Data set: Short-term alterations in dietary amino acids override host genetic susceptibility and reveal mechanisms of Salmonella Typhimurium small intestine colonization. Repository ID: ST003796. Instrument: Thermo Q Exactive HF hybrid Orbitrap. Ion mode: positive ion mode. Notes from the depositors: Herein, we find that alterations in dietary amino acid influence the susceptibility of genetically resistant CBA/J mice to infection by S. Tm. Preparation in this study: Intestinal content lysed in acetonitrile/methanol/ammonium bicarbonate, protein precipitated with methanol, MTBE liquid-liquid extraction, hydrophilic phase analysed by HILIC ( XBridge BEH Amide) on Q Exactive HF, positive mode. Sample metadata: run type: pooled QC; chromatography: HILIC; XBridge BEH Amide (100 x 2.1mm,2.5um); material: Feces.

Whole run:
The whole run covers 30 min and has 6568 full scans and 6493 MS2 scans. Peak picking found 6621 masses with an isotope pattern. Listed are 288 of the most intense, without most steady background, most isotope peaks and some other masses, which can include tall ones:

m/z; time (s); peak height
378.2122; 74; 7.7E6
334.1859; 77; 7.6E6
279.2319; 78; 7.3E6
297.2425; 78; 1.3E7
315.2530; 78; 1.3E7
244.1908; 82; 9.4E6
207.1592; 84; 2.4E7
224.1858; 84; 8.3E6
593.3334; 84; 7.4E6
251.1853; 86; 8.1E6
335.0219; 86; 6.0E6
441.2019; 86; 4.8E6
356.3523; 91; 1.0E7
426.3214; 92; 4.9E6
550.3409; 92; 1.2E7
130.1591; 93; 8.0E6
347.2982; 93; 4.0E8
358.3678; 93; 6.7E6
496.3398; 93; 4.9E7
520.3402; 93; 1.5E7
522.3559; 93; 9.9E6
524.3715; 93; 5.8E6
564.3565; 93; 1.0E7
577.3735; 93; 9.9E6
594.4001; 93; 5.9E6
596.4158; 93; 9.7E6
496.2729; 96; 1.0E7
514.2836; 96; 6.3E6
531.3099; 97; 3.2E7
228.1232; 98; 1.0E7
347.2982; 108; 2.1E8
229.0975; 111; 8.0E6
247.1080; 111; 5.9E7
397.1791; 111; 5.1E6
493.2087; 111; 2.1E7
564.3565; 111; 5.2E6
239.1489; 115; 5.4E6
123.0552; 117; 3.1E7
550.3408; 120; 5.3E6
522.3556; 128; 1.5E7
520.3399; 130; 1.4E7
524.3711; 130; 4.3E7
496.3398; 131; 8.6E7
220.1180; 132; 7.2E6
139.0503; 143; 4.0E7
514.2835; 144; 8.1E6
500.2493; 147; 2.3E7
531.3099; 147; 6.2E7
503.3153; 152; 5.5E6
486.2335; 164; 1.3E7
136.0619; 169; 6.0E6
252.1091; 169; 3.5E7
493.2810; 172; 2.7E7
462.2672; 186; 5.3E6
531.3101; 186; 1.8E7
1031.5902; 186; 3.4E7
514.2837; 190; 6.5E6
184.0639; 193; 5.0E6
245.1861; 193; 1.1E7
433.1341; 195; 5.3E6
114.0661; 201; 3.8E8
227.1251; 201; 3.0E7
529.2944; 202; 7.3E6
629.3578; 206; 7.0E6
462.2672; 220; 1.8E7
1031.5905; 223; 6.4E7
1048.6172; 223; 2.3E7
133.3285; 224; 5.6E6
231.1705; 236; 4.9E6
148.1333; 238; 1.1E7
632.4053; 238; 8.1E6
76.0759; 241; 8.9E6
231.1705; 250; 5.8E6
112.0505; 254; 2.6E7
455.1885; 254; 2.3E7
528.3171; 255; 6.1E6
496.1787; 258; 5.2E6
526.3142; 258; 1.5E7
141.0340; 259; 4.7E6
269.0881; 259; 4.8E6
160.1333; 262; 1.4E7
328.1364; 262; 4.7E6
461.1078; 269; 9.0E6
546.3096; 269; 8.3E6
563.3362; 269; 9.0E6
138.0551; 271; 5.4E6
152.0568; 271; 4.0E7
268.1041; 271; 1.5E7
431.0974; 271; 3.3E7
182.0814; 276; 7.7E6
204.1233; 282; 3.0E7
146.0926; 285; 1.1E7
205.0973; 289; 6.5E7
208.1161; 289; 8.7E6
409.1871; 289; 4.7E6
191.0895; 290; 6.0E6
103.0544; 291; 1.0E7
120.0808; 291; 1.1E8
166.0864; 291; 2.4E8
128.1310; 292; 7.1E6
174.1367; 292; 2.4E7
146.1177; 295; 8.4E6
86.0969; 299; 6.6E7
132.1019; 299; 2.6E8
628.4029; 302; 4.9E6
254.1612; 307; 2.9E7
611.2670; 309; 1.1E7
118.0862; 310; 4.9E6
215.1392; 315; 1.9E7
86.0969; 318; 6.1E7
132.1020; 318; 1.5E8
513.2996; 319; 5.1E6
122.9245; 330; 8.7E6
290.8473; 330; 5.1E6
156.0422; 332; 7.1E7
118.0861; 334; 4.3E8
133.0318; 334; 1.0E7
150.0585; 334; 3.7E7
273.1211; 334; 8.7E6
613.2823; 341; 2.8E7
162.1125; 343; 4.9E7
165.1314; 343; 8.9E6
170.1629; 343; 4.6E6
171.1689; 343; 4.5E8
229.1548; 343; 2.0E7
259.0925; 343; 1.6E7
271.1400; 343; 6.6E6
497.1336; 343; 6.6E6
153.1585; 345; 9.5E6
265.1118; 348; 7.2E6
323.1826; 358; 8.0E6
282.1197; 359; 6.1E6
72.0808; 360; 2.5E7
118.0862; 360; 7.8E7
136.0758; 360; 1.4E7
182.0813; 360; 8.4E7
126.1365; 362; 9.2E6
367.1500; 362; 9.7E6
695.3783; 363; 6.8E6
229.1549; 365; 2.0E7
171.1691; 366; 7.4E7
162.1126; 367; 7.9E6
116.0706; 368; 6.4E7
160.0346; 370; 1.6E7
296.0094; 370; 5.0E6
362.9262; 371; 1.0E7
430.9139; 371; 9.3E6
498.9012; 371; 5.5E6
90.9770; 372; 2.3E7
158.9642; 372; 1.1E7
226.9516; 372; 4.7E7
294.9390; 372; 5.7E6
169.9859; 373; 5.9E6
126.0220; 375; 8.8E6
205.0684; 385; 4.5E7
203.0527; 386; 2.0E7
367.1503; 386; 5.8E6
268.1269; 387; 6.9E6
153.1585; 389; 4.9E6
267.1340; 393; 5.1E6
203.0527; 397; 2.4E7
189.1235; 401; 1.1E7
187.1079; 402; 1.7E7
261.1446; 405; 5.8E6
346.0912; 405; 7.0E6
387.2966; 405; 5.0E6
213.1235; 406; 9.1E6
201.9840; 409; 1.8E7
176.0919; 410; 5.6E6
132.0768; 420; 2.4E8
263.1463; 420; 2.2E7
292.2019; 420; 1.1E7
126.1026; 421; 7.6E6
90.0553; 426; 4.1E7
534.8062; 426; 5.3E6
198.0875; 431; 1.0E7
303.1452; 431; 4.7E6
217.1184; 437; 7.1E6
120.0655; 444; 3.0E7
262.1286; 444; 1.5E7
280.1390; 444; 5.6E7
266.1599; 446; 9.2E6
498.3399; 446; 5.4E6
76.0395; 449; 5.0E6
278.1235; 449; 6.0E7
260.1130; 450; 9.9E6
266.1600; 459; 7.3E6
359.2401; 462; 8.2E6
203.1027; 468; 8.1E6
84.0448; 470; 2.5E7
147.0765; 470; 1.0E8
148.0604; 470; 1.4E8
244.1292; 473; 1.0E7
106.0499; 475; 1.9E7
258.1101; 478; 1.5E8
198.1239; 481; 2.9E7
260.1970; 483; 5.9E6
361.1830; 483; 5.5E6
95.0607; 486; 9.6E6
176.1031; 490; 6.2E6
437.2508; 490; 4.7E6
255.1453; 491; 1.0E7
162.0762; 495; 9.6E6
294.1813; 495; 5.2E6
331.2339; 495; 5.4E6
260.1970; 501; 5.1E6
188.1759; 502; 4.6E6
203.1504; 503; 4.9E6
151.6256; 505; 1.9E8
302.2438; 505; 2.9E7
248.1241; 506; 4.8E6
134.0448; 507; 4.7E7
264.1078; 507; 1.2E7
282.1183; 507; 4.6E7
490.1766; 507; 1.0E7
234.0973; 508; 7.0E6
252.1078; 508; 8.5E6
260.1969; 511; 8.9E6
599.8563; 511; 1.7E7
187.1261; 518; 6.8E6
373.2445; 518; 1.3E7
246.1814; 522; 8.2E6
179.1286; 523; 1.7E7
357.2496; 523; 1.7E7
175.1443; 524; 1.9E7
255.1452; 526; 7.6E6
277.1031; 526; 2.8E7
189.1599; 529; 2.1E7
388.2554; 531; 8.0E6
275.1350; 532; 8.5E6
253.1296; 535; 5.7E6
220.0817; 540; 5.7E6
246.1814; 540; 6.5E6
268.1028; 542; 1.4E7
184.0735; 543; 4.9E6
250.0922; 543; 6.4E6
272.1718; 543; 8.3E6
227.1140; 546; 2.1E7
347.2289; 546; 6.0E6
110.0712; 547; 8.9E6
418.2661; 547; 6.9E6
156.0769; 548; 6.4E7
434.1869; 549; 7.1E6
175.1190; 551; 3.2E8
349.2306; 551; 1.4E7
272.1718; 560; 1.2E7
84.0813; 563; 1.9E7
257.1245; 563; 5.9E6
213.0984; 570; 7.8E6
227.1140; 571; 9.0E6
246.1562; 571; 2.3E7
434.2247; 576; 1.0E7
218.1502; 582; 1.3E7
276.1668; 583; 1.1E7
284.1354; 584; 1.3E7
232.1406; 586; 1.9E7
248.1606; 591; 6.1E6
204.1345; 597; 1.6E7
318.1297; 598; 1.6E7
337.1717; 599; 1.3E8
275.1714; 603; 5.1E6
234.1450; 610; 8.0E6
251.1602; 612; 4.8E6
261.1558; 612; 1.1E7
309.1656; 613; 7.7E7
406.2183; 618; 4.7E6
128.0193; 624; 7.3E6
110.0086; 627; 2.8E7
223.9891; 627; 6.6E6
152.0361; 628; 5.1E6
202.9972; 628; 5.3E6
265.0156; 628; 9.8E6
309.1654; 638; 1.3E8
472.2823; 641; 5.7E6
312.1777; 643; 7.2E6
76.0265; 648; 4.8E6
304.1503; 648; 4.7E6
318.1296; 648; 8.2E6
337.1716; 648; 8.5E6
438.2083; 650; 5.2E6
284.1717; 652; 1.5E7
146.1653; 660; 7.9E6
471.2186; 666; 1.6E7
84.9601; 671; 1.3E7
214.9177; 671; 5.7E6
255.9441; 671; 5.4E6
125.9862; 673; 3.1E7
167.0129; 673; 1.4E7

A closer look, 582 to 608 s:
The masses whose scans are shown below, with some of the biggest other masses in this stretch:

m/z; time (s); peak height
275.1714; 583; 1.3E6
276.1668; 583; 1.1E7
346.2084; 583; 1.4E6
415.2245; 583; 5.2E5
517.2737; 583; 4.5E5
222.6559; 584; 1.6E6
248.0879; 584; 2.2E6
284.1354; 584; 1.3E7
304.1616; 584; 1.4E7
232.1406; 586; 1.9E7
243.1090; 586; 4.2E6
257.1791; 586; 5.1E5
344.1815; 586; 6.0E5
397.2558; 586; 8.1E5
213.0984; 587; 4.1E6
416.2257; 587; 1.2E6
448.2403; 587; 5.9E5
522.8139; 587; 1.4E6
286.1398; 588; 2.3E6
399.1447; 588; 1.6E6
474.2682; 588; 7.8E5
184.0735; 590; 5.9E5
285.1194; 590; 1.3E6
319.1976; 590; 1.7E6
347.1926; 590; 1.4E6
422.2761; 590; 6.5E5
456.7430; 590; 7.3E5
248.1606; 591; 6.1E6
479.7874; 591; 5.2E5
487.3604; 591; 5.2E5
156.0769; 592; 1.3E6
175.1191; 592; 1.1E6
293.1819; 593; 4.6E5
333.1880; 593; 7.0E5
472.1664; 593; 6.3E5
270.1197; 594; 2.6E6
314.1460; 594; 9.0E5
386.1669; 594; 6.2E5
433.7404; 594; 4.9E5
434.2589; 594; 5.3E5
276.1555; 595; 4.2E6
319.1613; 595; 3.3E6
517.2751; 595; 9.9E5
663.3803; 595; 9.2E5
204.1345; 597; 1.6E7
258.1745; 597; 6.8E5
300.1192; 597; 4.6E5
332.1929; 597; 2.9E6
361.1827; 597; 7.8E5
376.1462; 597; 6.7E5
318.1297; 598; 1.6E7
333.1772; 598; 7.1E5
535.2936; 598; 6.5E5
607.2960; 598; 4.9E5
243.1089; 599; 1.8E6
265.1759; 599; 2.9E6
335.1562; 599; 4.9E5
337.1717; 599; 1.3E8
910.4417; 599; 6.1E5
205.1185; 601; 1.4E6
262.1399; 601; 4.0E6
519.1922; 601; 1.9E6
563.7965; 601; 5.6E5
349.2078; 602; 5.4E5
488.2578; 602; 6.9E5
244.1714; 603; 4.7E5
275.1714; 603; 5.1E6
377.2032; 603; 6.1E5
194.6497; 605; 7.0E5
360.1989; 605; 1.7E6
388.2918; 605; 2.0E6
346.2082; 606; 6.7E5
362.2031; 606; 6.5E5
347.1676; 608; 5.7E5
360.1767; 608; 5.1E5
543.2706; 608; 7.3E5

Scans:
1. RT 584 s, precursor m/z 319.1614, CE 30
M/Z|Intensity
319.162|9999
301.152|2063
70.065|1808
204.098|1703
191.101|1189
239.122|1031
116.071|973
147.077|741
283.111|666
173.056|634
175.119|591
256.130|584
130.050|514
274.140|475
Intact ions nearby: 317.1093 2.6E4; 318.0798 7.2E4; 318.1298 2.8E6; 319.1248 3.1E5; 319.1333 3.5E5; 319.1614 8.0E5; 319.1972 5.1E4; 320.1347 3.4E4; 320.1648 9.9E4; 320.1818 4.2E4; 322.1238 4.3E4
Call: Ion formula C12H23N4O6+; adduct and structure open. Class: Carboxylic acids and derivatives.
Fragment ions:
m/z 319.162 C12H23N4O6+ precursor
m/z 301.152 C12H21N4O5+ (H2O lost)
m/z 274.140 C11H20N3O5+ (CH3NO lost)
m/z 256.130 C11H18N3O4+ (CH5NO2 lost)
m/z 204.098 C7H14N3O4+ (C5H9NO2 lost)
m/z 175.119 C6H15N4O2+ (C6H8O4 lost)
m/z 173.056 C6H9N2O4+ (C6H14N2O2 lost)
m/z 147.077 C5H11N2O3+ (C7H12N2O3 lost)
m/z 130.050 C5H8NO3+ (C7H15N3O3 lost)
m/z 116.071 C5H10NO2+
m/z 70.065 C4H8N+

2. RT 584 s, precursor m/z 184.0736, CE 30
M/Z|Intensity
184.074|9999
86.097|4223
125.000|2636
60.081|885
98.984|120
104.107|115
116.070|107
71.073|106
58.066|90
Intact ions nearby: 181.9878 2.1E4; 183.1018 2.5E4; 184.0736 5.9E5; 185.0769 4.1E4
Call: Ion formula C5H15NO4P+; adduct and structure open.
Fragment ions:
m/z 184.074 C5H15NO4P+ precursor
m/z 125.000 C2H6O4P+ (C3H9N lost)
m/z 86.097 C5H12N+ (H3PO4 lost)
m/z 60.081 C3H10N+ (C2H5O4P lost)

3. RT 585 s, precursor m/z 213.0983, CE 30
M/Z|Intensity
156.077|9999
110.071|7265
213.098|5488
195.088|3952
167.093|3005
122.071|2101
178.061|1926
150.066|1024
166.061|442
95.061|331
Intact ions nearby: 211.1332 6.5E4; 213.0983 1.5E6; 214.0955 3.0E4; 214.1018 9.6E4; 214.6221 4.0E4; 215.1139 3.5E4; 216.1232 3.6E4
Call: Likely Gly-his, NCC(=O)NC(Cc1cnc[nH]1)C(=O)O or a close isomer (C8H12N4O3, [M+H]+). Class: Carboxylic acids and derivatives.
Fragment ions:
m/z 213.098 C8H13N4O3+ precursor
m/z 195.088 C8H11N4O2+ (H2O lost)
m/z 178.061 C8H8N3O2+ (H2O + NH3 lost)
m/z 167.093 C7H11N4O+ (CH2O2 lost)
m/z 166.061 C7H8N3O2+ (CH5NO lost)
m/z 156.077 C6H10N3O2+ (C2H3NO lost)
m/z 150.066 C7H8N3O+ (CH5NO2 lost)
m/z 122.071 C6H8N3+ (C2H5NO3 lost)
m/z 110.071 C5H8N3+ (C3H5NO3 lost)

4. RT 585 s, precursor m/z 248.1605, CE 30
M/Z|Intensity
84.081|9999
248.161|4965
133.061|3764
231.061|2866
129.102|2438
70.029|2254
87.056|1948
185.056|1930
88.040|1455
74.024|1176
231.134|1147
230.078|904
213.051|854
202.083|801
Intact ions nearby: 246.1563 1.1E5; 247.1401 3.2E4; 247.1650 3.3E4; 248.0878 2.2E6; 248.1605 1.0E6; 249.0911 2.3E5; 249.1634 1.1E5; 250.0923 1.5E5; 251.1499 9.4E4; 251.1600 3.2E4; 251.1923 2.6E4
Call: Ion C10H22N3O4+, likely [M+H]+ of C10H21N3O4; structure open. Class: Carboxylic acids and derivatives.
Fragment ions:
m/z 248.161 C10H22N3O4+ precursor
m/z 231.134 C10H19N2O4+ (NH3 lost)
m/z 133.061 C4H9N2O3+ (C6H13NO lost)
m/z 129.102 C6H13N2O+ (C4H9NO3 lost)
m/z 88.040 C3H6NO2+ (C7H16N2O2 lost)
m/z 87.056 C3H7N2O+ (C7H15NO3 lost)
m/z 84.081 C5H10N+ (C5H12N2O4 lost)
m/z 74.024 C2H4NO2+ (C8H18N2O2 lost)
m/z 70.029 C3H4NO+ (C7H18N2O3 lost)
Possible structures for C10H21N3O4 [M+H]+ (probability):
Lysyl threonine, CC(O)C(NC(=O)C(N)CCCCN)C(=O)O, p=0.35
something else, p=0.65

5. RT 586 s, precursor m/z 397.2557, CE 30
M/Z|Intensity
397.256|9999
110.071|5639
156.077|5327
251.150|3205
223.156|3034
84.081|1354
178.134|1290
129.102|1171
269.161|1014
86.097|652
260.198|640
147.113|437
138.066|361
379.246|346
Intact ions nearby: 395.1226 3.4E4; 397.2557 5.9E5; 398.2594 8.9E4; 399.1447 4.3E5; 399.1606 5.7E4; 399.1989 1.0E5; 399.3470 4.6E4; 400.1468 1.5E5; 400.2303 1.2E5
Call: [M+H]+ of C18H32N6O4; a weak lead is CCC(C)C(NC(=O)C(CCCCN)NC(=O)C(N)Cc1cnc[nH]1)C(=O)O or something close to it. Class: Polypeptides.
Fragment ions:
m/z 397.256 C18H33N6O4+ precursor
m/z 379.246 C18H31N6O3+ (H2O lost)
m/z 269.161 C12H21N4O3+ (C6H12N2O lost)
m/z 260.198 C12H26N3O3+ (C6H7N3O lost)
m/z 251.150 C12H19N4O2+ (C6H14N2O2 lost)
m/z 223.156 C11H19N4O+ (C7H14N2O3 lost)
m/z 178.134 C10H16N3+
m/z 156.077 C6H10N3O2+
m/z 147.113 C6H15N2O2+
m/z 138.066 C6H8N3O+
m/z 129.102 C6H13N2O+
m/z 110.071 C5H8N3+
m/z 86.097 C5H12N+
m/z 84.081 C5H10N+

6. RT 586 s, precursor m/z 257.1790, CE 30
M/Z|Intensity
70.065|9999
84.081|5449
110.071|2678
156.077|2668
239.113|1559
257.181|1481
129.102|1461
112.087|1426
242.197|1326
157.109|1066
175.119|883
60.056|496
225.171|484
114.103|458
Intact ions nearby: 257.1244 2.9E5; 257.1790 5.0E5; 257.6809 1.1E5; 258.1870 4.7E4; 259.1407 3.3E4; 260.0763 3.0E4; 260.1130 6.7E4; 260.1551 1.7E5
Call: By mass alone: 112.087 C5H10N3+, 110.071 C5H8N3+, 84.081 C5H10N+, 70.065 C4H8N+. Often a marker: 110.071 (histidine immonium), 84.081 (lysine or pipecolate immonium), 70.065 (proline immonium); isomers are possible.

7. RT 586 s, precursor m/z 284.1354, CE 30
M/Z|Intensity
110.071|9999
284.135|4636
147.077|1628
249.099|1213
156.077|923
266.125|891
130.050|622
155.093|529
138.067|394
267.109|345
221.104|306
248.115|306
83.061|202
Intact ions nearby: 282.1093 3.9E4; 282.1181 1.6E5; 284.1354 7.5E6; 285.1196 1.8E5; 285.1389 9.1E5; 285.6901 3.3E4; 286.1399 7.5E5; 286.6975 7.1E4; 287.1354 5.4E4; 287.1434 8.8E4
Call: Ion C11H18N5O4+, likely [M+H]+ of C11H17N5O4; structure open. Class: Carboxylic acids and derivatives.
Fragment ions:
m/z 284.135 C11H18N5O4+ precursor
m/z 266.125 C11H16N5O3+ (H2O lost)
m/z 249.099 C11H13N4O3+ (H2O + NH3 lost)
m/z 156.077 C6H10N3O2+ (C5H8N2O2 lost)
m/z 155.093 C6H11N4O+ (C5H7NO3 lost)
m/z 147.077 C5H11N2O3+ (C6H7N3O lost)
m/z 130.050 C5H8NO3+ (C6H10N4O lost)
m/z 110.071 C5H8N3+ (C6H10N2O4 lost)
Possible structures for C11H17N5O4 [M+H]+ (probability):
Histidylglutamine, NC(=O)CCC(NC(=O)C(N)Cc1c[nH]cn1)C(=O)O, p=0.45
something else, p=0.55

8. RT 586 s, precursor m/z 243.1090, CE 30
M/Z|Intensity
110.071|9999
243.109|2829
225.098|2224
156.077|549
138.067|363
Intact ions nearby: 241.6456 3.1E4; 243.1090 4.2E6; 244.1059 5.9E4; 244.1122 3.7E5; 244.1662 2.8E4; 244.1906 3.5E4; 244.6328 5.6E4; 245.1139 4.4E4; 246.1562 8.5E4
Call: Ion formula C9H15N4O4+; adduct and structure open. Class: Carboxylic acids and derivatives.
Fragment ions:
m/z 243.109 C9H15N4O4+ precursor
m/z 225.098 C9H13N4O3+ (H2O lost)
m/z 156.077 C6H10N3O2+ (C3H5NO2 lost)
m/z 110.071 C5H8N3+ (C4H7NO4 lost)

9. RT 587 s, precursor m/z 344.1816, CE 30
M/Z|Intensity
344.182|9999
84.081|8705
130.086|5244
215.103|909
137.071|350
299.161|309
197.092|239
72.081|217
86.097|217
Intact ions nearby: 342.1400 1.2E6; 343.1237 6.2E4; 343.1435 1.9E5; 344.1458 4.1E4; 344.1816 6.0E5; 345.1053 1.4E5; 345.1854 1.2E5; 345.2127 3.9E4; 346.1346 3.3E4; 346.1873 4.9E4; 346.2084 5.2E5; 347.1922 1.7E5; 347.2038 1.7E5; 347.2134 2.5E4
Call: Best ion formula, uncertain: C15H26N3O6+. Class: Carboxylic acids and derivatives.
Fragment ions:
m/z 344.182 C15H26N3O6+ precursor
m/z 215.103 C9H15N2O4+ (C6H11NO2 lost)
m/z 137.071 C7H9N2O+
m/z 130.086 C6H12NO2+
m/z 84.081 C5H10N+

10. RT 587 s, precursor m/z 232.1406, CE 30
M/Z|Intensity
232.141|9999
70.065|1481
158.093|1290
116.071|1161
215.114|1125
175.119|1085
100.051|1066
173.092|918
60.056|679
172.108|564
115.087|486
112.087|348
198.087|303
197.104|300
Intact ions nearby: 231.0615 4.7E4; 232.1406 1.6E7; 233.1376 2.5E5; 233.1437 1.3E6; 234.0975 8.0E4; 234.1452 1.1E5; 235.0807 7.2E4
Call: Ion formula C8H18N5O3+; adduct and structure open. Class: Carboxylic acids and derivatives.
Fragment ions:
m/z 232.141 C8H18N5O3+ precursor
m/z 215.114 C8H15N4O3+ (NH3 lost)
m/z 197.104 C8H13N4O2+ (H2O + NH3 lost)
m/z 175.119 C6H15N4O2+ (C2H3NO lost)
m/z 173.092 C7H13N2O3+ (CH5N3 lost)
m/z 172.108 C7H14N3O2+ (CH4N2O lost)
m/z 158.093 C6H12N3O2+ (C2H6N2O lost)
m/z 116.071 C5H10NO2+ (C3H8N4O lost)
m/z 115.087 C5H11N2O+ (C3H7N3O2 lost)
m/z 112.087 C5H10N3+ (C3H8N2O3 lost)
m/z 100.051 C3H6N3O+ (C5H12N2O2 lost)
m/z 70.065 C4H8N+ (C4H10N4O3 lost)

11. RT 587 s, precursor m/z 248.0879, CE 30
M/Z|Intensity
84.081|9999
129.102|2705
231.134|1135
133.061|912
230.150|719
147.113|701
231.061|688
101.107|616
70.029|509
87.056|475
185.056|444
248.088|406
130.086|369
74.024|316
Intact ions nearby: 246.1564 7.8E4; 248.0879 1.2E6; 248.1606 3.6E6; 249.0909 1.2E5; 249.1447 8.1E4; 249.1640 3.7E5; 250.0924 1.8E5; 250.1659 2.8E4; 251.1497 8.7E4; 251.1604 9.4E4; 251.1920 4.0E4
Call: Ion C8H14N3O6+, likely [M+H]+ of C8H13N3O6; structure open.
Fragment ions:
m/z 248.088 C8H14N3O6+ precursor
m/z 231.061 C8H11N2O6+ (NH3 lost)
m/z 185.056 C7H9N2O4+ (CH5NO2 lost)
m/z 133.061 C4H9N2O3+ (C4H5NO3 lost)
m/z 129.102 C6H13N2O+ (C2HNO5 lost)
m/z 101.107 C5H13N2+ (C3HNO6 lost)
m/z 87.056 C3H7N2O+ (C5H7NO5 lost)
m/z 84.081 C5H10N+ (C3H4N2O6 lost)
m/z 70.029 C3H4NO+ (C5H10N2O5 lost)
Possible structures for C8H13N3O6 [M+H]+ (probability):
NC(=O)CC(NC(=O)CC(N)C(=O)O)C(=O)O, p=0.40
aspartylasparagine, NC(=O)CC(NC(=O)C(N)CC(=O)O)C(=O)O, p=0.17
Asn-Asp, NC(=O)CC(N)C(=O)NC(CC(=O)O)C(=O)O, p=0.06
something else, p=0.37

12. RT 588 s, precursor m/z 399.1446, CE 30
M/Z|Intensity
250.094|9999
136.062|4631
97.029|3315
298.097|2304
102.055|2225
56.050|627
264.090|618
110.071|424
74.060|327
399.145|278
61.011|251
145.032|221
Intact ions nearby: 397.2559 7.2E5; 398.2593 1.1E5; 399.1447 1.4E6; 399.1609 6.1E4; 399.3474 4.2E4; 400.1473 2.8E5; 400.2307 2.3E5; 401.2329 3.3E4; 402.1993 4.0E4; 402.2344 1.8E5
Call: Putatively S-adenosyl-L-methionine (C15H22N6O5S, [M+H]+): c12ncn(C3OC(C[S+](C)CCC(N)C(=O)[O-])C(O)C3O)c1ncnc2N Regioisomers cannot be ruled out by MS2. Compound class: Nucleosides, nucleotides, and analogues > 5-deoxyribonucleosides.
Fragment ions:
m/z 399.145 C15H23N6O5S+ precursor
m/z 298.097 C11H16N5O3S+ (C4H7NO2 lost)
m/z 264.090 C10H18NO5S+ from *C1OC(C[S+](C)CCC(N)C(=O)[O-])C(O)C1O
m/z 250.094 C10H12N5O3+ from *CC1OC(n2cnc3c(N)ncnc32)C(O)C1O
m/z 145.032 C6H9O2S+
m/z 136.062 C5H6N5+ protonated adenine
m/z 102.055 C4H8NO2+
m/z 97.029 C5H5O2+
m/z 74.060 C3H8NO+
m/z 61.011 C2H5S+
m/z 56.050 C3H6N+

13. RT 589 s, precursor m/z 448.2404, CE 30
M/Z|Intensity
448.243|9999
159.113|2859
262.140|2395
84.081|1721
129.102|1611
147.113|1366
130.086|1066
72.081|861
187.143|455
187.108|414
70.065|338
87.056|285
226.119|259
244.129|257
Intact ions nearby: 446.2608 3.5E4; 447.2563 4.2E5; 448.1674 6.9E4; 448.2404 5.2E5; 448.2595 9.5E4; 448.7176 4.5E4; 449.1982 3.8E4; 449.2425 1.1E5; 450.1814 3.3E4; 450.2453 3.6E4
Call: Ion C18H34N5O8+, likely [M+H]+ of C18H33N5O8; structure open.
Fragment ions:
m/z 448.243 C18H34N5O8+ precursor
m/z 262.140 C10H20N3O5+ (C8H14N2O3 lost)
m/z 244.129 C10H18N3O4+
m/z 226.119 C10H16N3O3+
m/z 187.143 C9H19N2O2+
m/z 187.108 C8H15N2O3+
m/z 159.113 C7H15N2O2+
m/z 147.113 C6H15N2O2+
m/z 130.086 C6H12NO2+
m/z 129.102 C6H13N2O+
m/z 87.056 C3H7N2O+
m/z 84.081 C5H10N+
m/z 72.081 C4H10N+
m/z 70.065 C4H8N+
Possible structures for C18H33N5O8 [M+H]+ (probability):
CC(C)C(NC(=O)C(N)CO)C(=O)NC(CC(=O)O)C(=O)NC(CCCCN)C(=O)O (in silico), p=0.17
something else, p=0.83

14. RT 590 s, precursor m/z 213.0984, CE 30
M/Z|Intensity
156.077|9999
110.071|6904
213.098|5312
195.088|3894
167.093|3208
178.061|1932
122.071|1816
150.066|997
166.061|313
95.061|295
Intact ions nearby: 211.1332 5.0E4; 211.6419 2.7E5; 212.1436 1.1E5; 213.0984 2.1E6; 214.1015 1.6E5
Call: Likely Gly-his, NCC(=O)NC(Cc1cnc[nH]1)C(=O)O or a close isomer (C8H12N4O3, [M+H]+). Class: Carboxylic acids and derivatives.
Fragment ions:
m/z 213.098 C8H13N4O3+ precursor
m/z 195.088 C8H11N4O2+ (H2O lost)
m/z 178.061 C8H8N3O2+ (H2O + NH3 lost)
m/z 167.093 C7H11N4O+ (CH2O2 lost)
m/z 156.077 C6H10N3O2+ (C2H3NO lost)
m/z 150.066 C7H8N3O+ (CH5NO2 lost)
m/z 122.071 C6H8N3+ (C2H5NO3 lost)
m/z 110.071 C5H8N3+ (C3H5NO3 lost)

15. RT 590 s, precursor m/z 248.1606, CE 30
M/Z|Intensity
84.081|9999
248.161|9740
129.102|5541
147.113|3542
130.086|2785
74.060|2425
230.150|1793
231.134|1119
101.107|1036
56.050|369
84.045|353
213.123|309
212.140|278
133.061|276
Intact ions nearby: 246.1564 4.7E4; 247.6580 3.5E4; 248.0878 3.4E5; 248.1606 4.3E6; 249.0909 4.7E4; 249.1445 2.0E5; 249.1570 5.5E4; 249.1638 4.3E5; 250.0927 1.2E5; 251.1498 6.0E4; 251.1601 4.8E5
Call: Level 3: related to the [M+H]+ ion of Lysyl-serine, NCCCCC(N)C(=O)NC(CO)C(=O)O, with +CH2 (+14.0157 Da). Ion C10H22N3O4+, neutral C10H21N3O4. Most simply one more CH2 (methylated form or homolog), position undetermined. The formula is firmer than the structure.
Fragment ions:
m/z 248.161 C10H22N3O4+ precursor
m/z 231.134 C10H19N2O4+ (NH3 lost)
m/z 230.150 C10H20N3O3+ (H2O lost)
m/z 213.123 C10H17N2O3+ (H2O + NH3 lost)
m/z 147.113 C6H15N2O2+ (C4H7NO2 lost)
m/z 130.086 C6H12NO2+ (C4H10N2O2 lost)
m/z 129.102 C6H13N2O+ (C4H9NO3 lost)
m/z 101.107 C5H13N2+ (C5H9NO4 lost)
m/z 84.081 C5H10N+ (C5H12N2O4 lost)
m/z 56.050 C3H6N+ (C7H16N2O4 lost)

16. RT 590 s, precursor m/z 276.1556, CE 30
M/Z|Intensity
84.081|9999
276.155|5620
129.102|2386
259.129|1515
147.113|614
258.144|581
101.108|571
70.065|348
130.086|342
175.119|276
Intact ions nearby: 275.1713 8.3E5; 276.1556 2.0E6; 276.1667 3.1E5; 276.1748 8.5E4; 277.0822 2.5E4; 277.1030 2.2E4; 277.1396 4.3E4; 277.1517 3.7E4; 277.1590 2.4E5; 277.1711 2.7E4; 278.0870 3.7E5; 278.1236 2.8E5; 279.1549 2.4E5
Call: [M+H]+ of C11H21N3O5; a weak lead is lysylglutamic acid, NCCCCC(N)C(=O)NC(CCC(=O)O)C(=O)O or something close to it. Class: Carboxylic acids and derivatives.
Fragment ions:
m/z 276.155 C11H22N3O5+ precursor
m/z 259.129 C11H19N2O5+ (NH3 lost)
m/z 258.144 C11H20N3O4+ (H2O lost)
m/z 147.113 C6H15N2O2+ (C5H7NO3 lost)
m/z 129.102 C6H13N2O+ (C5H9NO4 lost)
m/z 101.108 C5H13N2+ (C6H9NO5 lost)
m/z 84.081 C5H10N+ (C6H12N2O5 lost)

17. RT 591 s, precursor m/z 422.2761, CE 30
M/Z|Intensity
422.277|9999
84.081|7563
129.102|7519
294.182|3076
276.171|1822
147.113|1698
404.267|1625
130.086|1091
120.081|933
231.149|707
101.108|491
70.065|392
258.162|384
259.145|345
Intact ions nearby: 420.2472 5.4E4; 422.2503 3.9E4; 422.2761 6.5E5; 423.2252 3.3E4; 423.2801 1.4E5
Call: [M+H]+ of C21H35N5O4; a weak lead is lysylphenylalanyllysine, NCCCCC(N)C(=O)NC(Cc1ccccc1)C(=O)NC(CCCCN)C(=O)O or something close to it.
Fragment ions:
m/z 422.277 C21H36N5O4+ precursor
m/z 404.267 C21H34N5O3+ (H2O lost)
m/z 294.182 C15H24N3O3+ (C6H12N2O lost)
m/z 276.171 C15H22N3O2+ (C6H14N2O2 lost)
m/z 259.145 C15H19N2O2+ (C6H17N3O2 lost)
m/z 231.149 C14H19N2O+ (C7H17N3O3 lost)
m/z 147.113 C6H15N2O2+
m/z 130.086 C6H12NO2+
m/z 129.102 C6H13N2O+
m/z 120.081 C8H10N+
m/z 101.108 C5H13N2+
m/z 84.081 C5H10N+
m/z 70.065 C4H8N+

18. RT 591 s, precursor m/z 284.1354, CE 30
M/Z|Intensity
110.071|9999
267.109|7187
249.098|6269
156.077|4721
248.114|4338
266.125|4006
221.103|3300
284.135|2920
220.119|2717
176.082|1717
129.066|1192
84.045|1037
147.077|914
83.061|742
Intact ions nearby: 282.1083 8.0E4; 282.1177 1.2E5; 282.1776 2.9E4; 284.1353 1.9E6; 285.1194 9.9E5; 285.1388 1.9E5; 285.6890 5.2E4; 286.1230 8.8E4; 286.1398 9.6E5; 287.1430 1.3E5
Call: [M+H]+ of C11H17N5O4; a weak lead is glutaminylhistidine, NC(=O)CCC(N)C(=O)NC(Cc1cnc[nH]1)C(=O)O or something close to it. Class: Carboxylic acids and derivatives.
Fragment ions:
m/z 284.135 C11H18N5O4+ precursor
m/z 267.109 C11H15N4O4+ (NH3 lost)
m/z 266.125 C11H16N5O3+ (H2O lost)
m/z 249.098 C11H13N4O3+ (H2O + NH3 lost)
m/z 248.114 C11H14N5O2+ (2 H2O lost)
m/z 221.103 C10H13N4O2+ (CH5NO2 lost)
m/z 220.119 C10H14N5O+ (CH2O2 + H2O lost)
m/z 176.082 C9H10N3O+ (C2H8N2O3 lost)
m/z 156.077 C6H10N3O2+ (C5H8N2O2 lost)
m/z 147.077 C5H11N2O3+ (C6H7N3O lost)
m/z 129.066 C5H9N2O2+ (C6H9N3O2 lost)
m/z 110.071 C5H8N3+ (C6H10N2O4 lost)
m/z 84.045 C4H6NO+
m/z 83.061 C4H7N2+

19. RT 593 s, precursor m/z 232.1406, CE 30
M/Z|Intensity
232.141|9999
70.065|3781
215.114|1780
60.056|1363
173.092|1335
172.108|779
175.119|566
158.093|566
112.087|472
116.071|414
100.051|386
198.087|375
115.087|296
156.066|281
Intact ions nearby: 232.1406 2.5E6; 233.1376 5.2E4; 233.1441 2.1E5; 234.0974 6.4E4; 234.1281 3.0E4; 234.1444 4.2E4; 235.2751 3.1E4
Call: [M+H]+ of C8H17N5O3; a weak lead is Gly-Arg, N=C(N)NCCCC(NC(=O)CN)C(=O)O or something close to it. Class: Carboxylic acids and derivatives.
Fragment ions:
m/z 232.141 C8H18N5O3+ precursor
m/z 215.114 C8H15N4O3+ (NH3 lost)
m/z 175.119 C6H15N4O2+ (C2H3NO lost)
m/z 173.092 C7H13N2O3+ (CH5N3 lost)
m/z 172.108 C7H14N3O2+ (CH4N2O lost)
m/z 158.093 C6H12N3O2+ (C2H6N2O lost)
m/z 116.071 C5H10NO2+ (C3H8N4O lost)
m/z 115.087 C5H11N2O+ (C3H7N3O2 lost)
m/z 112.087 C5H10N3+ (C3H8N2O3 lost)
m/z 100.051 C3H6N3O+ (C5H12N2O2 lost)
m/z 70.065 C4H8N+ (C4H10N4O3 lost)

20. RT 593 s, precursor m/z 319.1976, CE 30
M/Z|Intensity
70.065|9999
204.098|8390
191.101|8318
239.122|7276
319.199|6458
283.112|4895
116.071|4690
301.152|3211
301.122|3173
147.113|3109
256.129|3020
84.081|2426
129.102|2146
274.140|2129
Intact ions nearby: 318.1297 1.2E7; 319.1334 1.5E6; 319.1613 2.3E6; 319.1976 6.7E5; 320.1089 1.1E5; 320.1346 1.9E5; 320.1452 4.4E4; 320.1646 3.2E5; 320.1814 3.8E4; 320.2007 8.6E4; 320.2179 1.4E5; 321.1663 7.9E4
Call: By mass alone: 147.113 C6H15N2O2+, 129.102 C6H13N2O+, 116.071 C5H10NO2+, 84.081 C5H10N+, 70.065 C4H8N+. Often a marker: 84.081 (lysine or pipecolate immonium), 70.065 (proline immonium); isomers are possible. The spectrum may be mixed.

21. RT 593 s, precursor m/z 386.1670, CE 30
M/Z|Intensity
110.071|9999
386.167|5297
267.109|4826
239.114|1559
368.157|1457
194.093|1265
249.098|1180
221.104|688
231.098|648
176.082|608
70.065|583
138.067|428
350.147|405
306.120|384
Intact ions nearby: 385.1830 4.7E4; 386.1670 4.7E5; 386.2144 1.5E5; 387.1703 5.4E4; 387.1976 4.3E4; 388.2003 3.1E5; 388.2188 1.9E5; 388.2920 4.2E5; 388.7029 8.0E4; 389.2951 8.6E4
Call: Ion C15H24N5O7+, likely [M+H]+ of C15H23N5O7; structure open. Class: Polypeptides.
Fragment ions:
m/z 386.167 C15H24N5O7+ precursor
m/z 368.157 C15H22N5O6+ (H2O lost)
m/z 267.109 C11H15N4O4+ (C4H9NO3 lost)
m/z 249.098 C11H13N4O3+ (C4H11NO4 lost)
m/z 239.114 C10H15N4O3+ (C5H9NO4 lost)
m/z 231.098 C9H15N2O5+ (C6H9N3O2 lost)
m/z 221.104 C10H13N4O2+ (C5H11NO5 lost)
m/z 194.093 C9H12N3O2+ (C6H12N2O5 lost)
m/z 176.082 C9H10N3O+
m/z 138.067 C6H8N3O+
m/z 110.071 C5H8N3+
m/z 70.065 C4H8N+
Possible structures for C15H23N5O7 [M+H]+ (probability):
CC(O)C(NC(=O)C(CCC(=O)O)NC(=O)C(N)Cc1cnc[nH]1)C(=O)O, p=0.48
something else, p=0.52

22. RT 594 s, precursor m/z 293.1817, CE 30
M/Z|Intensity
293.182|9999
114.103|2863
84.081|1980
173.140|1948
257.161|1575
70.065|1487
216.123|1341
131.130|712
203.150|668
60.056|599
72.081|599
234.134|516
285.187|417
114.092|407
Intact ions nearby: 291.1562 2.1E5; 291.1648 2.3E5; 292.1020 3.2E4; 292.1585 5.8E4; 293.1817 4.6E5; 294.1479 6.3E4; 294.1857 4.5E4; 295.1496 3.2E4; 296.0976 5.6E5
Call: Elutes with scan 16, and together they fit one molecule, C11H21N3O5, as [M+H]+ there and [M+NH4]+ here. That would make the ion C11H25N4O5+.
Fragment ions:
m/z 293.182 C11H25N4O5+ precursor
m/z 257.161 C11H21N4O3+ (2 H2O lost)
m/z 234.134 C10H20NO5+ (CH5N3 lost)
m/z 216.123 C10H18NO4+ (CH7N3O lost)
m/z 203.150 C8H19N4O2+ (C3H6O3 lost)
m/z 173.140 C7H17N4O+ (C4H8O4 lost)
m/z 131.130 C5H15N4+ (C6H10O5 lost)
m/z 114.103 C5H12N3+ (C6H13NO5 lost)
m/z 114.092 C6H12NO+ (C5H13N3O4 lost)
m/z 84.081 C5H10N+
m/z 72.081 C4H10N+
m/z 70.065 C4H8N+
Possible structures for C11H24N4O5 [M+H]+ (probability):
NC(N)=NCCCCNCC(=O)C(O)C(O)C(O)CO (in silico), p=0.10
NC(N)=NCCCCNC(C=O)C(O)C(O)C(O)CO (in silico), p=0.05
NC(N)=NCCCCNCC1(O)OCC(O)C(O)C1O (in silico), p=0.03
something else, p=0.82

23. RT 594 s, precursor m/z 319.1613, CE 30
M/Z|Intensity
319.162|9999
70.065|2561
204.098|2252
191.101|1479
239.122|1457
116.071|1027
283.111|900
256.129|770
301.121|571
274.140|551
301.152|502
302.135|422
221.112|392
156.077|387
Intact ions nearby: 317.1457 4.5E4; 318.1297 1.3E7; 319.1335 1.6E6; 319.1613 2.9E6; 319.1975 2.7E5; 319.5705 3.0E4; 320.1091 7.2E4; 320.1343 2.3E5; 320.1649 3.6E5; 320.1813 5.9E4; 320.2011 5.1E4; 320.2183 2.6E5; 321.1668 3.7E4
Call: Best ion formula, uncertain: C12H23N4O6+.
Fragment ions:
m/z 319.162 C12H23N4O6+ precursor
m/z 302.135 C12H20N3O6+ (NH3 lost)
m/z 274.140 C11H20N3O5+ (CH3NO lost)
m/z 256.129 C11H18N3O4+ (CH5NO2 lost)
m/z 204.098 C7H14N3O4+ (C5H9NO2 lost)
m/z 156.077 C6H10N3O2+ (C6H13NO4 lost)
m/z 116.071 C5H10NO2+
m/z 70.065 C4H8N+
Possible structures for C12H22N4O6 [M+H]+ (probability):
Imidazolone A, NC(CCCN=C1NC(=O)C(CC(O)C(O)CO)N1)C(=O)O, p=0.14
N=C(NCCCC(N)C(=O)O)NC(CCCC(=O)O)C(=O)O, p=0.09
N=C(N)NCCCC(NC(CCCC(=O)O)C(=O)O)C(=O)O, p=0.04
CC1(O)NC(=NCCCC(N)C(=O)O)NC(C)(C(=O)O)C1O, p=0.03
something else, p=0.70

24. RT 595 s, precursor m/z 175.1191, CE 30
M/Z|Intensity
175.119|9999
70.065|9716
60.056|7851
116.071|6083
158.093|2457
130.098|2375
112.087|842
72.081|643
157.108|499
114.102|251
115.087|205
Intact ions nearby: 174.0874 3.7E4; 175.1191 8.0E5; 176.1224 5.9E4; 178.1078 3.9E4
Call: Neutral formula C6H14N4O2 ([M+H]+); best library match Arginine, SMILES N=C(N)NCCCC(N)C(=O)O. Regioisomers cannot be ruled out by MS2. (Organic acids and derivatives / Carboxylic acids and derivatives).
Fragment ions:
m/z 175.119 C6H15N4O2+ precursor
m/z 158.093 C6H12N3O2+ (NH3 lost)
m/z 157.108 C6H13N4O+ (H2O lost)
m/z 130.098 C5H12N3O+ (CH3NO lost)
m/z 116.071 C5H10NO2+ from *CCCC(N)C(=O)O
m/z 115.087 C5H11N2O+ (CH4N2O lost)
m/z 114.102 C5H12N3+ (CH3NO2 lost)
m/z 112.087 C5H10N3+ (CH5NO2 lost)
m/z 72.081 C4H10N+ (C2H5N3O2 lost)
m/z 70.065 C4H8N+ (C2H7N3O2 lost)

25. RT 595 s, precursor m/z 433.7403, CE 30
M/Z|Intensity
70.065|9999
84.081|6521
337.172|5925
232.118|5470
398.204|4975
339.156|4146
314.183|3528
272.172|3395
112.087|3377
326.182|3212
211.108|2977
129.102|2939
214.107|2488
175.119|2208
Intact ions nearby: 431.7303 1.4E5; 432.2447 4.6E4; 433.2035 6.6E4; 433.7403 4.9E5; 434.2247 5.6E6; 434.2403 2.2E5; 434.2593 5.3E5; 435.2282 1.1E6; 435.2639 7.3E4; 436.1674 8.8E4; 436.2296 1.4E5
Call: By mass alone: 129.102 C6H13N2O+, 112.087 C5H10N3+, 84.081 C5H10N+, 70.065 C4H8N+. Often a marker: 84.081 (lysine or pipecolate immonium), 70.065 (proline immonium); isomers are possible. The spectrum may be mixed.

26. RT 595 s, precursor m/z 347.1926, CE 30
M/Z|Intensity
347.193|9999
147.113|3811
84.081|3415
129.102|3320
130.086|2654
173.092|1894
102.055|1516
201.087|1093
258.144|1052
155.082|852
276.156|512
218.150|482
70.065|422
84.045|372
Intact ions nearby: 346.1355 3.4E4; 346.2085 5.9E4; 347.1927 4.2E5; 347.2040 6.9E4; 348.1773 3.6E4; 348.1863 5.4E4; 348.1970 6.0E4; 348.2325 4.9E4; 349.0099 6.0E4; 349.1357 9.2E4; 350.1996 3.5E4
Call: Level 3: related to the [M+H]+ ion of alanylprolyllysine, CC(N)C(=O)N1CCCC1C(=O)NC(CCCCN)C(=O)O, with +O2 (+31.9898 Da). Likely C14H26N4O6, observed as [M+H]+. Probably two more oxygens; the site is not known. The formula is firmer than the structure.
Fragment ions:
m/z 347.193 C14H27N4O6+ precursor
m/z 276.156 C11H22N3O5+ (C3H5NO lost)
m/z 258.144 C11H20N3O4+ (C3H7NO2 lost)
m/z 201.087 C8H13N2O4+ (C6H14N2O2 lost)
m/z 173.092 C7H13N2O3+ (C7H14N2O3 lost)
m/z 147.113 C6H15N2O2+
m/z 130.086 C6H12NO2+
m/z 129.102 C6H13N2O+
m/z 102.055 C4H8NO2+
m/z 84.081 C5H10N+
m/z 70.065 C4H8N+

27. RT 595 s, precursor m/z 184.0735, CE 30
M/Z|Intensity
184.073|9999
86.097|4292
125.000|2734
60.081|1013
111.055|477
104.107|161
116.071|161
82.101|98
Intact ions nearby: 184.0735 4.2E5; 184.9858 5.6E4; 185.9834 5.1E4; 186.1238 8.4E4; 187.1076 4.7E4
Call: [M]+ of C5H15NO4P: Phosphocholine, C[N+](C)(C)CCOP(=O)([O-])O.
Fragment ions:
m/z 184.073 C5H15NO4P+ precursor
m/z 125.000 C2H6O4P+ (C3H9N lost)
m/z 86.097 C5H12N+ (H3PO4 lost)
m/z 60.081 C3H10N+ protonated trimethylamine
Possible structures for C5H14NO4P [M]+ (probability):
Phosphocholine, C[N+](C)(C)CCOP(=O)([O-])O, p=0.95
something else, p=0.05

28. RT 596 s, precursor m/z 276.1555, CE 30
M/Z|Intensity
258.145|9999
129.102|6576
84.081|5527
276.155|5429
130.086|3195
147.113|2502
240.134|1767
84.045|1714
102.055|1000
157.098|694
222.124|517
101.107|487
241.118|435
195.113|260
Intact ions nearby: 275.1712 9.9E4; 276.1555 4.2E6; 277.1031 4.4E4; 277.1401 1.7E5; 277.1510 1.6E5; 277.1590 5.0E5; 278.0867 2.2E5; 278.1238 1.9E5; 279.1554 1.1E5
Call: Ion C11H22N3O5+, likely [M+H]+ of C11H21N3O5; structure open. Class: Carboxylic acids and derivatives.
Fragment ions:
m/z 276.155 C11H22N3O5+ precursor
m/z 258.145 C11H20N3O4+ (H2O lost)
m/z 241.118 C11H17N2O4+ (H2O + NH3 lost)
m/z 240.134 C11H18N3O3+ (2 H2O lost)
m/z 222.124 C11H16N3O2+ (3 H2O lost)
m/z 157.098 C7H13N2O2+ (C4H9NO3 lost)
m/z 147.113 C6H15N2O2+ (C5H7NO3 lost)
m/z 130.086 C6H12NO2+ (C5H10N2O3 lost)
m/z 129.102 C6H13N2O+ (C5H9NO4 lost)
m/z 102.055 C4H8NO2+ (C7H14N2O3 lost)
m/z 101.107 C5H13N2+ (C6H9NO5 lost)
m/z 84.081 C5H10N+ (C6H12N2O5 lost)
m/z 84.045 C4H6NO+ (C7H16N2O4 lost)
Possible structures for C11H21N3O5 [M+H]+ (probability):
H-Glu-Lys-OH, NCCCCC(NC(=O)C(N)CCC(=O)O)C(=O)O, p=0.44
gamma-Glutamyllysine, NCCCCC(NC(=O)CCC(N)C(=O)O)C(=O)O, p=0.20
lysylglutamic acid, NCCCCC(N)C(=O)NC(CCC(=O)O)C(=O)O, p=0.11
something else, p=0.25

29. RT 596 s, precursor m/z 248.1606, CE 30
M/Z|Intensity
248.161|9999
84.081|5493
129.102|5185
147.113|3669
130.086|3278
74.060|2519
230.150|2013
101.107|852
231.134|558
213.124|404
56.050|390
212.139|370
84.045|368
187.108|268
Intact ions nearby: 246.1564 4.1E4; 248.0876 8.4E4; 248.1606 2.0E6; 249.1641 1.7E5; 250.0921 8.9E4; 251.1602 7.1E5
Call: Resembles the [M+H]+ spectrum of Alpha-Aspartyl-lysine (NCCCCC(NC(=O)C(N)CC(=O)O)C(=O)O, m/z 262.1397); the precursor differs by +H2 -O. Likely C10H21N3O4, observed as [M+H]+. The formula is firmer than the structure.
Fragment ions:
m/z 248.161 C10H22N3O4+ precursor
m/z 230.150 C10H20N3O3+ (H2O lost)
m/z 212.139 C10H18N3O2+ (2 H2O lost)
m/z 147.113 C6H15N2O2+ (C4H7NO2 lost)
m/z 130.086 C6H12NO2+ (C4H10N2O2 lost)
m/z 129.102 C6H13N2O+ (C4H9NO3 lost)
m/z 101.107 C5H13N2+ (C5H9NO4 lost)
m/z 84.081 C5H10N+ (C5H12N2O4 lost)
m/z 74.060 C3H8NO+ (C7H14N2O3 lost)

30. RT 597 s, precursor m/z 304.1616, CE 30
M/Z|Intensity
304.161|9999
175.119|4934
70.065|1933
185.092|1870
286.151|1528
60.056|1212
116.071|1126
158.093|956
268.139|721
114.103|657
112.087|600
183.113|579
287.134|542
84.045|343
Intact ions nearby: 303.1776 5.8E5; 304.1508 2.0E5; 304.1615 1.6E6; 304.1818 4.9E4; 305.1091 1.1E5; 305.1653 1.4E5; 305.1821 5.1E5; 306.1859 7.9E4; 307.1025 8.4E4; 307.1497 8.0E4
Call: Ion C11H22N5O5+, likely [M+H]+ of C11H21N5O5; structure open. Class: Carboxylic acids and derivatives.
Fragment ions:
m/z 304.161 C11H22N5O5+ precursor
m/z 286.151 C11H20N5O4+ (H2O lost)
m/z 185.092 C8H13N2O3+ (C3H9N3O2 lost)
m/z 183.113 C9H15N2O2+ (C2H7N3O3 lost)
m/z 175.119 C6H15N4O2+ (C5H7NO3 lost)
m/z 158.093 C6H12N3O2+ (C5H10N2O3 lost)
m/z 116.071 C5H10NO2+ (C6H12N4O3 lost)
m/z 114.103 C5H12N3+ (C6H10N2O5 lost)
m/z 112.087 C5H10N3+ (C6H12N2O5 lost)
m/z 84.045 C4H6NO+
m/z 70.065 C4H8N+
Possible structures for C11H21N5O5 [M+H]+ (probability):
gamma-Glutamylarginine, N=C(N)NCCCC(NC(=O)CCC(N)C(=O)O)C(=O)O, p=0.45
something else, p=0.55

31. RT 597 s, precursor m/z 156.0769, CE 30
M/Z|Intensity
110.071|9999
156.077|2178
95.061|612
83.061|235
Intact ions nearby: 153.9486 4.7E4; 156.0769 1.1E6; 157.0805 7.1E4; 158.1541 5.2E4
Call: Ion formula C6H10N3O2+; adduct and structure open. Class: Carboxylic acids and derivatives. Possibly formed in the source.
Fragment ions:
m/z 156.077 C6H10N3O2+ precursor
m/z 110.071 C5H8N3+ (CH2O2 lost)
m/z 95.061 C5H7N2+ (CH3NO2 lost)

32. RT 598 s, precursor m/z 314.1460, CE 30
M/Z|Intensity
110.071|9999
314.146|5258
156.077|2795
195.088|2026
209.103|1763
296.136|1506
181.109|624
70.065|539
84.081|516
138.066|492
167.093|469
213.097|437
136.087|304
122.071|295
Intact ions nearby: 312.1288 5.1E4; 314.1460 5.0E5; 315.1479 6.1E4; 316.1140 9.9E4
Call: [M+H]+ of C12H19N5O5; a weak lead is CC(NC(=O)C(Cc1cnc[nH]1)NC(=O)C(N)CO)C(=O)O or something close to it.
Fragment ions:
m/z 314.146 C12H20N5O5+ precursor
m/z 296.136 C12H18N5O4+ (H2O lost)
m/z 213.097 C8H13N4O3+ (C4H7NO2 lost)
m/z 209.103 C9H13N4O2+ (C3H7NO3 lost)
m/z 195.088 C8H11N4O2+ (C4H9NO3 lost)
m/z 181.109 C8H13N4O+ (C4H7NO4 lost)
m/z 167.093 C7H11N4O+ (C5H9NO4 lost)
m/z 156.077 C6H10N3O2+ (C6H10N2O3 lost)
m/z 138.066 C6H8N3O+ (C6H12N2O4 lost)
m/z 110.071 C5H8N3+
m/z 84.081 C5H10N+
m/z 70.065 C4H8N+

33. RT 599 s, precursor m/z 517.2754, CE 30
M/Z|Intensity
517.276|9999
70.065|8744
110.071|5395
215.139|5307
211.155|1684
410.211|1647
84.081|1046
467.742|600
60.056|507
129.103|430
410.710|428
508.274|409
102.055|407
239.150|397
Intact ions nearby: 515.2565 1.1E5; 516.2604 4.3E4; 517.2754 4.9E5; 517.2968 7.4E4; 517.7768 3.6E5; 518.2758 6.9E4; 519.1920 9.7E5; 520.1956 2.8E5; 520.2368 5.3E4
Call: By mass alone: 110.071 C5H8N3+, 84.081 C5H10N+, 70.065 C4H8N+. Often a marker: 110.071 (histidine immonium), 70.065 (proline immonium); isomers are possible.

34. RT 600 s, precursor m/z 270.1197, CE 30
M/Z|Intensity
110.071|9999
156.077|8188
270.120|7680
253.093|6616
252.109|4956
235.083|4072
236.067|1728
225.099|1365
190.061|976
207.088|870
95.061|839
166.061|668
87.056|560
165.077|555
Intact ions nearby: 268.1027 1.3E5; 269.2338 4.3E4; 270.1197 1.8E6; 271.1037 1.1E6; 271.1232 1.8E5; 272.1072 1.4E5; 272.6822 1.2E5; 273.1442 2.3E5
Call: [M+H]+ of C10H15N5O4; a weak lead is Histidinyl-Asparagine, NC(=O)CC(NC(=O)C(N)Cc1cnc[nH]1)C(=O)O or something close to it. Class: Carboxylic acids and derivatives.
Fragment ions:
m/z 270.120 C10H16N5O4+ precursor
m/z 253.093 C10H13N4O4+ (NH3 lost)
m/z 252.109 C10H14N5O3+ (H2O lost)
m/z 235.083 C10H11N4O3+ (H2O + NH3 lost)
m/z 225.099 C9H13N4O3+ (CH3NO lost)
m/z 207.088 C9H11N4O2+ (CH5NO2 lost)
m/z 190.061 C9H8N3O2+
m/z 166.061 C7H8N3O2+ (C3H8N2O2 lost)
m/z 165.077 C7H9N4O+ (C3H7NO3 lost)
m/z 156.077 C6H10N3O2+ (C4H6N2O2 lost)
m/z 110.071 C5H8N3+ (C5H8N2O4 lost)
m/z 95.061 C5H7N2+ (C5H9N3O4 lost)
m/z 87.056 C3H7N2O+ (C7H9N3O3 lost)
Possible structures for C10H15N5O4 [M+H]+ (probability):
Histidinyl-Asparagine, NC(=O)CC(NC(=O)C(N)Cc1cnc[nH]1)C(=O)O, p=0.07
Asparaginyl-Histidine, NC(=O)CC(N)C(=O)NC(Cc1c[nH]cn1)C(=O)O, p=0.06
something else, p=0.87

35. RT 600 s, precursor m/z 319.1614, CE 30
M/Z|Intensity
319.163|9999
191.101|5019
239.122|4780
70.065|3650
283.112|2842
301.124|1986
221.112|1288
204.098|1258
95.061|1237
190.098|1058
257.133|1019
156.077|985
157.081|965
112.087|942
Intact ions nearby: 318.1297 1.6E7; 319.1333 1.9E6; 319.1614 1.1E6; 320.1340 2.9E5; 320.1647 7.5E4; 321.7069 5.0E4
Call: By mass alone: 156.077 C6H10N3O2+, 112.087 C5H10N3+, 95.061 C5H7N2+, 70.065 C4H8N+. Often a marker: 70.065 (proline immonium); isomers are possible. The spectrum may be mixed.

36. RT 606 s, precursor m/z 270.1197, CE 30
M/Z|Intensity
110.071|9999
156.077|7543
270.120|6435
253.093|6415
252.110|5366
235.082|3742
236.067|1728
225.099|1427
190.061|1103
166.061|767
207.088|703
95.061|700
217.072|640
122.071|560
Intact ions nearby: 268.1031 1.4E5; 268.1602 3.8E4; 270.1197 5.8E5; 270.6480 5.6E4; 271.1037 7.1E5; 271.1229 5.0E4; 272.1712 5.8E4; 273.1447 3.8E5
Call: [M+H]+ of C10H15N5O4; a weak lead is Histidinyl-Asparagine, NC(=O)CC(NC(=O)C(N)Cc1cnc[nH]1)C(=O)O or something close to it. Class: Carboxylic acids and derivatives.
Fragment ions:
m/z 270.120 C10H16N5O4+ precursor
m/z 253.093 C10H13N4O4+ (NH3 lost)
m/z 252.110 C10H14N5O3+ (H2O lost)
m/z 235.082 C10H11N4O3+ (H2O + NH3 lost)
m/z 217.072 C10H9N4O2+ (2 H2O + NH3 lost)
m/z 207.088 C9H11N4O2+ (CH5NO2 lost)
m/z 190.061 C9H8N3O2+
m/z 166.061 C7H8N3O2+ (C3H8N2O2 lost)
m/z 156.077 C6H10N3O2+ (C4H6N2O2 lost)
m/z 122.071 C6H8N3+ (C4H8N2O4 lost)
m/z 110.071 C5H8N3+ (C5H8N2O4 lost)
m/z 95.061 C5H7N2+ (C5H9N3O4 lost)
Possible structures for C10H15N5O4 [M+H]+ (probability):
Histidinyl-Asparagine, NC(=O)CC(NC(=O)C(N)Cc1cnc[nH]1)C(=O)O, p=0.07
Asparaginyl-Histidine, NC(=O)CC(N)C(=O)NC(Cc1c[nH]cn1)C(=O)O, p=0.06
something else, p=0.87

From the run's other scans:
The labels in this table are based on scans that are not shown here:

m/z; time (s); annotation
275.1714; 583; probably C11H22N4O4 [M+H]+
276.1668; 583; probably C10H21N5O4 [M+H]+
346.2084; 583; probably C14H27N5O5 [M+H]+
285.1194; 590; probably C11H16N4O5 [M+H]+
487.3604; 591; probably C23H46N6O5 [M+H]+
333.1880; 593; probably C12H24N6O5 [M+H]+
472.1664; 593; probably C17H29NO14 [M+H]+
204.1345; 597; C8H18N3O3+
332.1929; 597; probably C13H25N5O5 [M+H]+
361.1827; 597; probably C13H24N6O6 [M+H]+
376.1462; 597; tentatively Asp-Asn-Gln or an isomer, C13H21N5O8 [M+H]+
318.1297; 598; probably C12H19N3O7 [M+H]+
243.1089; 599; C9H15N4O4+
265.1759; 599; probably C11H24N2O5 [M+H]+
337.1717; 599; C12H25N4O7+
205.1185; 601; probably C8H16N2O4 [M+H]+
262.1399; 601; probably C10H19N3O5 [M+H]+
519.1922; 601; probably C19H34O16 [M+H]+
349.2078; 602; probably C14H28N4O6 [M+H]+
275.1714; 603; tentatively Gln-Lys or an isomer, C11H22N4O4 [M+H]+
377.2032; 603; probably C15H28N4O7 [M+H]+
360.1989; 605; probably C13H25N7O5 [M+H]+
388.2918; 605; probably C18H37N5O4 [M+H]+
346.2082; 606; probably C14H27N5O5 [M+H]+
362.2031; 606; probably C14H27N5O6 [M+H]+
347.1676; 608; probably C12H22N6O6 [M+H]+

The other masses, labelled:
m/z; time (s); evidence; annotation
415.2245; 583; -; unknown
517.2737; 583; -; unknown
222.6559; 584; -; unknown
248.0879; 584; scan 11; probably C8H13N3O6 [M+H]+
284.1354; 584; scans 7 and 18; tentatively glutaminylhistidine or an isomer, C11H17N5O4 [M+H]+
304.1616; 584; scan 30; probably C11H21N5O5 [M+H]+
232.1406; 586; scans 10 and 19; tentatively Gly-Arg or an isomer, C8H17N5O3 [M+H]+
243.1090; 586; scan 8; C9H15N4O4+
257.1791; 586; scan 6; unknown
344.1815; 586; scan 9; tentatively C15H26N3O6+
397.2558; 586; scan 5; tentatively CCC(C)C(NC(=O)C(CCCCN)NC(=O)C(N)Cc1cnc[nH]1)C(=O)O or an isomer, C18H32N6O4 [M+H]+
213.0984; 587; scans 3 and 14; likely Gly-his or an isomer, C8H12N4O3 [M+H]+
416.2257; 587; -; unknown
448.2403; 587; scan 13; probably C18H33N5O8 [M+H]+
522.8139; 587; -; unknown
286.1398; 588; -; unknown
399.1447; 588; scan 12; putatively S-adenosyl-L-methionine, C15H22N6O5S [M+H]+
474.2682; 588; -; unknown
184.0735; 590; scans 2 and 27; Phosphocholine, C5H15NO4P [M]+
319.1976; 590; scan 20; unknown
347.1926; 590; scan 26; probably C14H26N4O6 [M+H]+
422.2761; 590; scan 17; tentatively lysylphenylalanyllysine or an isomer, C21H35N5O4 [M+H]+
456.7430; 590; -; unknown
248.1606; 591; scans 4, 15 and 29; probably C10H21N3O4 [M+H]+
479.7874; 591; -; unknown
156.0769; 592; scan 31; C6H10N3O2+
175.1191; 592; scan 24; putatively Arginine, C6H14N4O2 [M+H]+
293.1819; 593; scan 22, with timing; probably [M+NH4]+ of the molecule that gives 276.1555 (tentatively lysylglutamic acid or an isomer)
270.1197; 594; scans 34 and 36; tentatively Histidinyl-Asparagine or an isomer, C10H15N5O4 [M+H]+
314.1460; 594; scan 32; tentatively CC(NC(=O)C(Cc1cnc[nH]1)NC(=O)C(N)CO)C(=O)O or an isomer, C12H19N5O5 [M+H]+
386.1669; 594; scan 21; probably C15H23N5O7 [M+H]+
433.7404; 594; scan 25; unknown
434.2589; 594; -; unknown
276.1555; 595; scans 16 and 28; tentatively lysylglutamic acid or an isomer, C11H21N3O5 [M+H]+
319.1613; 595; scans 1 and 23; C12H23N4O6+
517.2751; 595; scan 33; unknown
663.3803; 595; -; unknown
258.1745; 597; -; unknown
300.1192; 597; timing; probably [M+H-H2O]+ of the molecule that gives 318.1297 (C12H19N3O7)
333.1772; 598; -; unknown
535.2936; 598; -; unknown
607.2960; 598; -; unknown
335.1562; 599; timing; probably [M+NH4]+ of the molecule that gives 318.1297 (C12H19N3O7)
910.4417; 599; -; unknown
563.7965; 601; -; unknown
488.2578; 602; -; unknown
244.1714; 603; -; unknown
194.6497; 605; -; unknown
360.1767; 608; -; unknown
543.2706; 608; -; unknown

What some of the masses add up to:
- At 595 s, 2 masses probably come from one molecule, tentatively lysylglutamic acid or an isomer (C11H21N3O5): 276.1555 [M+H]+ and 293.1819 [M+NH4]+.
- At 598 s, 3 masses probably come from one molecule, C12H19N3O7: 318.1297 [M+H]+, 335.1562 [M+NH4]+ and 300.1192 [M+H-H2O]+.